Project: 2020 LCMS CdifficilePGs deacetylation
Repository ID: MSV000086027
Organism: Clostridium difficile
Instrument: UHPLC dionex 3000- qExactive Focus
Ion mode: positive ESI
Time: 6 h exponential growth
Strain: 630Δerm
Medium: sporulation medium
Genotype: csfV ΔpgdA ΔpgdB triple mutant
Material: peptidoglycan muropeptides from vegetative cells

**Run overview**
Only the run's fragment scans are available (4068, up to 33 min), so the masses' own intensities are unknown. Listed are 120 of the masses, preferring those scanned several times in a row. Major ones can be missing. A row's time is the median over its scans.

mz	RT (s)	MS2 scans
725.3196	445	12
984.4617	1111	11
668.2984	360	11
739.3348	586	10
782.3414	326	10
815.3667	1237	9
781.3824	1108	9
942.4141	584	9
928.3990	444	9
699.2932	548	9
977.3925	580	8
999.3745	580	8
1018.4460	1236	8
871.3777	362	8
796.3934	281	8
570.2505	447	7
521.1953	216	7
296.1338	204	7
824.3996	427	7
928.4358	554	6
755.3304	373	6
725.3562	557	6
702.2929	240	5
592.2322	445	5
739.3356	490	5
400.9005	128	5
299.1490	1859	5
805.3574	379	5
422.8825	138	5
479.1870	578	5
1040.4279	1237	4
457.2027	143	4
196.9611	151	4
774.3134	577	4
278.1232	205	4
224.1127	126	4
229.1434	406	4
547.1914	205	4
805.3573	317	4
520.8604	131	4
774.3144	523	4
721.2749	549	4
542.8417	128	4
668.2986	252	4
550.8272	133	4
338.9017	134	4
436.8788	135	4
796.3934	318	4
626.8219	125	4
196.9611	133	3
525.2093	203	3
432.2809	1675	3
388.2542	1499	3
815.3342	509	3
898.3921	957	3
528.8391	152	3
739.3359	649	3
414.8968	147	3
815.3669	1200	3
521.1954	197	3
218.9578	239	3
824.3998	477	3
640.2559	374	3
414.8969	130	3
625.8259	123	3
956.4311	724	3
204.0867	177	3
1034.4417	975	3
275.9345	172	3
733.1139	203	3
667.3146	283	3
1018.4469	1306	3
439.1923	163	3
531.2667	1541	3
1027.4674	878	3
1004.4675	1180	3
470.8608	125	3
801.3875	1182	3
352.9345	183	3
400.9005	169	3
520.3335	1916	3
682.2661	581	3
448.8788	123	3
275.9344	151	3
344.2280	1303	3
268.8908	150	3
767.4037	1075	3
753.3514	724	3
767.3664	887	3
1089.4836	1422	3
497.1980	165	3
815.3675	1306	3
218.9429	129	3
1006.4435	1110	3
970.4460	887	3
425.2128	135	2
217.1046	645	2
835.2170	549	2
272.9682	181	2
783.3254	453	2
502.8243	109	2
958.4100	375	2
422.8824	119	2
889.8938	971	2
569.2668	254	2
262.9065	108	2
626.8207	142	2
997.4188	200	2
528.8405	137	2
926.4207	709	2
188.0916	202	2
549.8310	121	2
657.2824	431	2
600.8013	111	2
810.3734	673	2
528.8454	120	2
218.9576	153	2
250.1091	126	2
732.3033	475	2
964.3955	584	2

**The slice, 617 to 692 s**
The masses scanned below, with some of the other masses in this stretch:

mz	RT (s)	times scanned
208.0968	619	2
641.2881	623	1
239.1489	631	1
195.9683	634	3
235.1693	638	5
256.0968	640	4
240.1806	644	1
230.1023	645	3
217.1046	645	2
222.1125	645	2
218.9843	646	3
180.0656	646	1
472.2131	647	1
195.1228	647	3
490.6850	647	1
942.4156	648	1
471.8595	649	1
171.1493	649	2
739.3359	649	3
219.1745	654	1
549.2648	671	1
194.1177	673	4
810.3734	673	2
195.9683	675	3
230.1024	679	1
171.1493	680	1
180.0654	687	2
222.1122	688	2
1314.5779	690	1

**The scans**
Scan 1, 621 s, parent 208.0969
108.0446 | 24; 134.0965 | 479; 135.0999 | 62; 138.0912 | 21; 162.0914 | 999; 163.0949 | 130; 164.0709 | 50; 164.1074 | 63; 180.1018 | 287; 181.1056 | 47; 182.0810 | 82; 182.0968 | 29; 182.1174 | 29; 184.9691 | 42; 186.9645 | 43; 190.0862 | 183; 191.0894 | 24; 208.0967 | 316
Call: Ion C11H14NO3+, likely [M+H]+ of C11H13NO3; structure open. Confidence 0.77.
Peaks: 208.0967: C11H14NO3+ precursor; 190.0862: C11H12NO2+ (loss of H2O); 182.0810: C9H12NO3+ (loss of C2H2); 180.1018: C10H14NO2+ (loss of CO); 164.1074: C10H14NO+ (loss of CO2); 164.0709: C9H10NO2+ (loss of C2H4O); 162.0914: C10H12NO+ (loss of CH2O2); 134.0965: C9H12N+ (loss of C2H2O3)

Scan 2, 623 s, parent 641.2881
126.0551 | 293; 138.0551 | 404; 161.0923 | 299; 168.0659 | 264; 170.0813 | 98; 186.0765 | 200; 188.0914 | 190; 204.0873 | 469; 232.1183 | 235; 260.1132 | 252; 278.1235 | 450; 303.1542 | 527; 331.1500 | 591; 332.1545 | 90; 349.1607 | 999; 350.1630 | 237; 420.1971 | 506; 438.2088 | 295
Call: Fragments with one fitting formula: 170.0813 C8H12NO3+, 168.0659 C8H10NO3+, 161.0923 C6H13N2O3+, 138.0551 C7H8NO2+, 126.0551 C6H8NO2+.

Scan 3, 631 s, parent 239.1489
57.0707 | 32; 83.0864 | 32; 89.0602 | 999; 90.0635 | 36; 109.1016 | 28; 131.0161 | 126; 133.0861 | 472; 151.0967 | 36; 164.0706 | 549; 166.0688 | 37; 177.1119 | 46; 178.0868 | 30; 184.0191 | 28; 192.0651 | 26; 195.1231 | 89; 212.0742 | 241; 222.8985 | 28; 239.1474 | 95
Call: Fragments with one fitting formula: 133.0861 C6H13O3+, 89.0602 C4H9O2+. Commonly read as 133.0861 (polyethylene glycol unit), 89.0602 (polyethylene glycol unit), though other structures fit.

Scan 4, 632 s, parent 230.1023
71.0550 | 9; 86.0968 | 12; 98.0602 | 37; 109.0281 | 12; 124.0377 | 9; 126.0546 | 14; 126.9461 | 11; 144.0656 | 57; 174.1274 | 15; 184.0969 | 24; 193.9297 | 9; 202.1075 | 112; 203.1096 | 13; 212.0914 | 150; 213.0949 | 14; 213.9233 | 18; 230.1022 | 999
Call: Ion C10H16NO5+, likely [M+H]+ of C10H15NO5; structure open. Confidence 0.73.
Peaks: 230.1022: C10H16NO5+ precursor; 212.0914: C10H14NO4+ (loss of H2O); 202.1075: C9H16NO4+ (loss of CO); 184.0969: C9H14NO3+ (loss of CH2O2); 144.0656: C6H10NO3+ (loss of C4H6O2); 126.0546: C6H8NO2+ (loss of C4H8O3); 109.0281: C6H5O2+ (loss of C4H11NO3); 98.0602: C5H8NO+ (loss of C5H8O4); 86.0968: C5H12N+ (loss of C5H4O5)

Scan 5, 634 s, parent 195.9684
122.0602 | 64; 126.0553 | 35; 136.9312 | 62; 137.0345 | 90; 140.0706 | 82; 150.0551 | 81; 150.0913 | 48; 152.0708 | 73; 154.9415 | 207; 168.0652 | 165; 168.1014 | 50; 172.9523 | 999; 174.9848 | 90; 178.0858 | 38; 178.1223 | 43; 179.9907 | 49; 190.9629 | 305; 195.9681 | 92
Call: No confident match or formula.

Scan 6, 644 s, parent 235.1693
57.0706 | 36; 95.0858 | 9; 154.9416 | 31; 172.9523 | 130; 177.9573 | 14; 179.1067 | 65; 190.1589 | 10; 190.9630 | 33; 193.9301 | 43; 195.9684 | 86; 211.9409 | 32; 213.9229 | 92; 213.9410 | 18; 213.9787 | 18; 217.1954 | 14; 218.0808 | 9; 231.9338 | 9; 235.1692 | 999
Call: Fragments with one fitting formula: 95.0858 C7H11+, 57.0706 C4H9+.

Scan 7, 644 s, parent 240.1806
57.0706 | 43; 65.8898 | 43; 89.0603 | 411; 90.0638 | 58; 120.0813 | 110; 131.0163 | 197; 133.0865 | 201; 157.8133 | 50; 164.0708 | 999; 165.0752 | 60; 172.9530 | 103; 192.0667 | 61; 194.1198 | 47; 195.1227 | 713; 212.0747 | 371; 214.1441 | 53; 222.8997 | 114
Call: Unknown.

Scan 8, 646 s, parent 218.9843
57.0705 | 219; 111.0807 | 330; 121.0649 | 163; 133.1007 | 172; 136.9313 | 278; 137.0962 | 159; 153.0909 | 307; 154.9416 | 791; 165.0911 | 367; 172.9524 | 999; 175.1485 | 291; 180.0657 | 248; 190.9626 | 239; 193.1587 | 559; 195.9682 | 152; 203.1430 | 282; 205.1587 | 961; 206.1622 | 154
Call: Unassigned.

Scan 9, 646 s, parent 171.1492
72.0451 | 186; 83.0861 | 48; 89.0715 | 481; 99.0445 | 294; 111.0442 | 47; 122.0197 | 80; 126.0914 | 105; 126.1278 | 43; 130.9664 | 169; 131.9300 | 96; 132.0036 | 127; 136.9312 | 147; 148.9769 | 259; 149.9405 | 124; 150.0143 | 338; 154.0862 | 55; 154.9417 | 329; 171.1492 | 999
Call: Ion C9H19N2O+, likely [M+H]+ of C9H18N2O; structure open. Much of the strong signal is not assigned to this ion.

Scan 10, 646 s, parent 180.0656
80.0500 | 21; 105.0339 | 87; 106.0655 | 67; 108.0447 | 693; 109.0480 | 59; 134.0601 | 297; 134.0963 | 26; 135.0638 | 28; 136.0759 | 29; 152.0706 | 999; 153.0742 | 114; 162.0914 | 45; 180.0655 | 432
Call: Ion C9H10NO3+, likely [M+H]+ of C9H9NO3; structure open. Confidence 0.90.
Peaks: 180.0655: C9H10NO3+ precursor; 152.0706: C8H10NO2+ (loss of CO); 134.0601: C8H8NO+ (loss of CH2O2); 108.0447: C6H6NO+ (loss of C3H4O2); 106.0655: C7H8N+ (loss of C2H2O3); 105.0339: C7H5O+ (loss of C2H5NO2)

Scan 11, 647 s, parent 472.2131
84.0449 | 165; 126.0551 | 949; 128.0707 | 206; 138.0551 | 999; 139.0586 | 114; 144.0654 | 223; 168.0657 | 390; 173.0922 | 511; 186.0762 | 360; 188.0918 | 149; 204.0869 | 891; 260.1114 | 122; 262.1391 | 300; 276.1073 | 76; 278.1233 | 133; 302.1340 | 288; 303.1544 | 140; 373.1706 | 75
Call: Fragments with one fitting formula: 173.0922 C7H13N2O3+, 168.0657 C8H10NO3+, 144.0654 C6H10NO3+, 138.0551 C7H8NO2+, 128.0707 C6H10NO2+, 126.0551 C6H8NO2+, 84.0449 C4H6NO+. Commonly read as 84.0449 (glutamate or glutamine fragment), though other structures fit.

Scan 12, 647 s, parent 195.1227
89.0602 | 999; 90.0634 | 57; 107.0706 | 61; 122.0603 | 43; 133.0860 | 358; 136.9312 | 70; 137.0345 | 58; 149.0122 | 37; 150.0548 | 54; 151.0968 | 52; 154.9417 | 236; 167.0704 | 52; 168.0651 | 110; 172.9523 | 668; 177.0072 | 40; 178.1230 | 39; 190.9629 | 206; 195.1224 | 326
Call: Ion formula probably C11H16NO2+. The selected precursor is its M+1 isotope peak.

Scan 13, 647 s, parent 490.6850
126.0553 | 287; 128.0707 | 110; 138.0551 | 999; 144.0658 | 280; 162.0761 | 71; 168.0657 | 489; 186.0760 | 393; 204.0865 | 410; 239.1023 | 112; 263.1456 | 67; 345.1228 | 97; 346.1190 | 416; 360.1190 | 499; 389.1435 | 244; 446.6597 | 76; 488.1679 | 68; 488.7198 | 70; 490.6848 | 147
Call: Fragments with one fitting formula: 168.0657 C8H10NO3+, 144.0658 C6H10NO3+, 138.0551 C7H8NO2+, 128.0707 C6H10NO2+, 126.0553 C6H8NO2+.

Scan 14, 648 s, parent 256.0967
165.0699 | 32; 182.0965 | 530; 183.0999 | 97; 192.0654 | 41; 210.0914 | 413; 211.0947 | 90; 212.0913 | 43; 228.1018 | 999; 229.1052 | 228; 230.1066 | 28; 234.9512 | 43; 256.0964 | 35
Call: Ion formula probably C15H14NO3+. Confidence 0.77.
Peaks: 256.0964: C15H14NO3+ precursor; 228.1018: C14H14NO2+ (loss of CO); 210.0914: C14H12NO+ (loss of CH2O2); 192.0654: C10H10NO3+ (loss of C5H4); 182.0965: C13H12N+ (loss of C2H2O3)

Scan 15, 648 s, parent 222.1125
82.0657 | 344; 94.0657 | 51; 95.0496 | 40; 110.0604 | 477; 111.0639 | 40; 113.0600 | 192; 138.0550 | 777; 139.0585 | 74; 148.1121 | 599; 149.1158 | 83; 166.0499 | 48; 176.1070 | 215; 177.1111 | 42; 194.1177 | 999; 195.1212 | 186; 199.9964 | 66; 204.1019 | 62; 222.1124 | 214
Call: Ion C12H16NO3+, likely [M+H]+ of C12H15NO3; structure open. Confidence 0.82.
Peaks: 222.1124: C12H16NO3+ precursor; 204.1019: C12H14NO2+ (loss of H2O); 194.1177: C11H16NO2+ (loss of CO); 176.1070: C11H14NO+ (loss of CH2O2); 166.0499: C8H8NO3+ (loss of C4H8); 148.1121: C10H14N+ (loss of C2H2O3); 138.0550: C7H8NO2+ (loss of C5H8O); 113.0600: C6H9O2+ (loss of C6H7NO); 110.0604: C6H8NO+ (loss of C6H8O2); 94.0657: C6H8N+ (loss of C6H8O3); 82.0657: C5H8N+ (loss of C7H8O3)

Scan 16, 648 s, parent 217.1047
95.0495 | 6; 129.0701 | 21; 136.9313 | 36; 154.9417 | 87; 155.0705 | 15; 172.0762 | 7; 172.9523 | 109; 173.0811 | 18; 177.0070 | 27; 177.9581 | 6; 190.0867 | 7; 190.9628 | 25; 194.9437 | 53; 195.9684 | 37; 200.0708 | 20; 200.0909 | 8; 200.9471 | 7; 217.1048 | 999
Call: Fragments with one fitting formula: 173.0811 C8H13O4+, 129.0701 C10H9+.

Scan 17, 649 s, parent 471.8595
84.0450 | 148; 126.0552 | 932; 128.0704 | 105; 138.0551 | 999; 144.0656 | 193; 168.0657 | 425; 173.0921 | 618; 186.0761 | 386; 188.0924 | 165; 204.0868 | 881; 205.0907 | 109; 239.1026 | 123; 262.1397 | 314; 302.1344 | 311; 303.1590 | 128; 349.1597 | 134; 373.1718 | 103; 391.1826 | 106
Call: Fragments with one fitting formula: 173.0921 C7H13N2O3+, 168.0657 C8H10NO3+, 144.0656 C6H10NO3+, 138.0551 C7H8NO2+, 128.0704 C6H10NO2+, 126.0552 C6H8NO2+, 84.0450 C4H6NO+.

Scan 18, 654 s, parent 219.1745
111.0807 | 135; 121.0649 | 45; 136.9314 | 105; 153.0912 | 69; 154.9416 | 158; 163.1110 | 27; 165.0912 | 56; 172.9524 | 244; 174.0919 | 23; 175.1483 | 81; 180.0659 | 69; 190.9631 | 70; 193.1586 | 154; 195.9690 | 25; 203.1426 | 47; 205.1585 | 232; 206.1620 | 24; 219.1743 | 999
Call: Ion formula C15H23O+; adduct and structure open.

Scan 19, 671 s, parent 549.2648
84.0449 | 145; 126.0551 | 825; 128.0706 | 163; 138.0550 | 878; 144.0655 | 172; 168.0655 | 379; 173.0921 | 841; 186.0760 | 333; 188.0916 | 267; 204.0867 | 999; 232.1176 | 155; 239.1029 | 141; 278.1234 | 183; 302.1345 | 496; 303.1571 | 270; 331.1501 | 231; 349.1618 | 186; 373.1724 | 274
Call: Fragments with one fitting formula: 173.0921 C7H13N2O3+, 168.0655 C8H10NO3+, 144.0655 C6H10NO3+, 138.0550 C7H8NO2+, 128.0706 C6H10NO2+, 126.0551 C6H8NO2+, 84.0449 C4H6NO+.

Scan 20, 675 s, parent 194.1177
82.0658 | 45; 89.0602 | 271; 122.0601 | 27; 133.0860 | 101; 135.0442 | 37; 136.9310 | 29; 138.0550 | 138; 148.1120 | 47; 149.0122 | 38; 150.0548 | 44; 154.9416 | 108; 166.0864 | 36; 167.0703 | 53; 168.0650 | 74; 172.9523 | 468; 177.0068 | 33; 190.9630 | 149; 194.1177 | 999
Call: Ion C11H16NO2+, likely [M+H]+ of C11H15NO2; structure open.

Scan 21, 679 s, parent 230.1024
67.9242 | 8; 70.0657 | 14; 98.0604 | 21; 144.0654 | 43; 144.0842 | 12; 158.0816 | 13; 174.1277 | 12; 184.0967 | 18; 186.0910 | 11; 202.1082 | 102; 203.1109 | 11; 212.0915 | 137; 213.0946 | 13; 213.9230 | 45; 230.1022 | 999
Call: Ion C10H16NO5+, likely [M+H]+ of C10H15NO5; structure open. Confidence 0.73.
Peaks: 230.1022: C10H16NO5+ precursor; 212.0915: C10H14NO4+ (loss of H2O); 202.1082: C9H16NO4+ (loss of CO); 184.0967: C9H14NO3+ (loss of CH2O2); 158.0816: C7H12NO3+ (loss of C3H4O2); 144.0654: C6H10NO3+ (loss of C4H6O2); 98.0604: C5H8NO+ (loss of C5H8O4); 70.0657: C4H8N+ (loss of C6H8O5)

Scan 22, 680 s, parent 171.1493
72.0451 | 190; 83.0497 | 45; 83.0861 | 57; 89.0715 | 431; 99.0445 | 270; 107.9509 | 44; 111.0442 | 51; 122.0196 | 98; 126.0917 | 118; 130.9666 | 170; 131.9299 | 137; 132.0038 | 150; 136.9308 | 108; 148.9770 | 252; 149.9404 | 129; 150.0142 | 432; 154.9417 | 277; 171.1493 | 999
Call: Ion C9H19N2O+, likely [M+H]+ of C9H18N2O; structure open. Much of the strong signal is not assigned to this ion.

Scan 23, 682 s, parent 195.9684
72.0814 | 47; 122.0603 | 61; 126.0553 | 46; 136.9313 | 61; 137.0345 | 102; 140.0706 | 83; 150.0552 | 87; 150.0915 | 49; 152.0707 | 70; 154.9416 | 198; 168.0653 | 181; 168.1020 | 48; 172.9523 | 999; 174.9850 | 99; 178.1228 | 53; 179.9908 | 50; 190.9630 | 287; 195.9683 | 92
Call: No annotation.

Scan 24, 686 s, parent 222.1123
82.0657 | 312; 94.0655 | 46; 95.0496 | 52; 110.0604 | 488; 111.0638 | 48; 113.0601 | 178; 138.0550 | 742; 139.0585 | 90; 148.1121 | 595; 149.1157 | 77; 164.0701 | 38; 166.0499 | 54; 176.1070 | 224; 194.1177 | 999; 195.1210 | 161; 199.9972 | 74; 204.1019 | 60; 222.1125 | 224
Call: Ion C12H16NO3+, likely [M+H]+ of C12H15NO3; structure open. Confidence 0.82.
Peaks: 222.1125: C12H16NO3+ precursor; 204.1019: C12H14NO2+ (loss of H2O); 194.1177: C11H16NO2+ (loss of CO); 176.1070: C11H14NO+ (loss of CH2O2); 166.0499: C8H8NO3+ (loss of C4H8); 148.1121: C10H14N+ (loss of C2H2O3); 138.0550: C7H8NO2+ (loss of C5H8O); 113.0601: C6H9O2+ (loss of C6H7NO); 110.0604: C6H8NO+ (loss of C6H8O2); 95.0496: C6H7O+ (loss of C6H9NO2); 94.0655: C6H8N+ (loss of C6H8O3); 82.0657: C5H8N+ (loss of C7H8O3)

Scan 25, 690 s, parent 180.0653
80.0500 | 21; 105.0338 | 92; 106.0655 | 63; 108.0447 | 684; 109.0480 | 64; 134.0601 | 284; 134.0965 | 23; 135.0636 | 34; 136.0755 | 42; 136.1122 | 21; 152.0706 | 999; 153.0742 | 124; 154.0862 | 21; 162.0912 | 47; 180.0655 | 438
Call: Ion C9H10NO3+, likely [M+H]+ of C9H9NO3; structure open. Confidence 0.90.
Peaks: 180.0655: C9H10NO3+ precursor; 152.0706: C8H10NO2+ (loss of CO); 136.0755: C8H10NO+ (loss of CO2); 134.0601: C8H8NO+ (loss of CH2O2); 108.0447: C6H6NO+ (loss of C3H4O2); 106.0655: C7H8N+ (loss of C2H2O3); 105.0338: C7H5O+ (loss of C2H5NO2)

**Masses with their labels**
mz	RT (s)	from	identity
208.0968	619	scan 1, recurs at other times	probably C11H13NO3 [M+H]+ (perhaps background, or a peak's tail)
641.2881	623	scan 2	unknown
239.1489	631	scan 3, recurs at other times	unknown (perhaps background, or a peak's tail)
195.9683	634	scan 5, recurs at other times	unknown (perhaps background, or a peak's tail)
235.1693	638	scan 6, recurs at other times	unknown (perhaps background, or a peak's tail)
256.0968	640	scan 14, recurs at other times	tentatively C15H14NO3+ (perhaps background, or a peak's tail)
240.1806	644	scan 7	unknown
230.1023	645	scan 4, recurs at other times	probably C10H15NO5 [M+H]+ (perhaps background, or a peak's tail)
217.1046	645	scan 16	unknown
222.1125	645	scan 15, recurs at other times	probably C12H15NO3 [M+H]+ (perhaps background, or a peak's tail)
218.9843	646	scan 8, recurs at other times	unknown (perhaps background, or a peak's tail)
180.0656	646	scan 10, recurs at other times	probably C9H9NO3 [M+H]+ (perhaps background, or a peak's tail)
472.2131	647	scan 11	unknown
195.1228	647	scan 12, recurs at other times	perhaps an isotope peak of C11H16NO2+ (perhaps background, or a peak's tail)
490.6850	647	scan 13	unknown
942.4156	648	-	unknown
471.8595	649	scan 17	unknown
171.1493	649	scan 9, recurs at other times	probably C9H18N2O [M+H]+ (the spectrum may be mixed) (perhaps background, or a peak's tail)
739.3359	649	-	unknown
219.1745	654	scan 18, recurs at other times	probably C15H23O+ (perhaps background, or a peak's tail)
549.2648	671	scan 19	unknown
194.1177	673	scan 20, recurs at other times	probably C11H15NO2 [M+H]+ (perhaps background, or a peak's tail)
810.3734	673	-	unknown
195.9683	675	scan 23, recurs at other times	unknown (perhaps background, or a peak's tail)
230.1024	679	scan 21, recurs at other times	probably C10H15NO5 [M+H]+ (perhaps background, or a peak's tail)
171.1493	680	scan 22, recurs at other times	probably C9H18N2O [M+H]+ (the spectrum may be mixed) (perhaps background, or a peak's tail)
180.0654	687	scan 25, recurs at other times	probably C9H9NO3 [M+H]+ (perhaps background, or a peak's tail)
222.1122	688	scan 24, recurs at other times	probably C12H15NO3 [M+H]+ (perhaps background, or a peak's tail)
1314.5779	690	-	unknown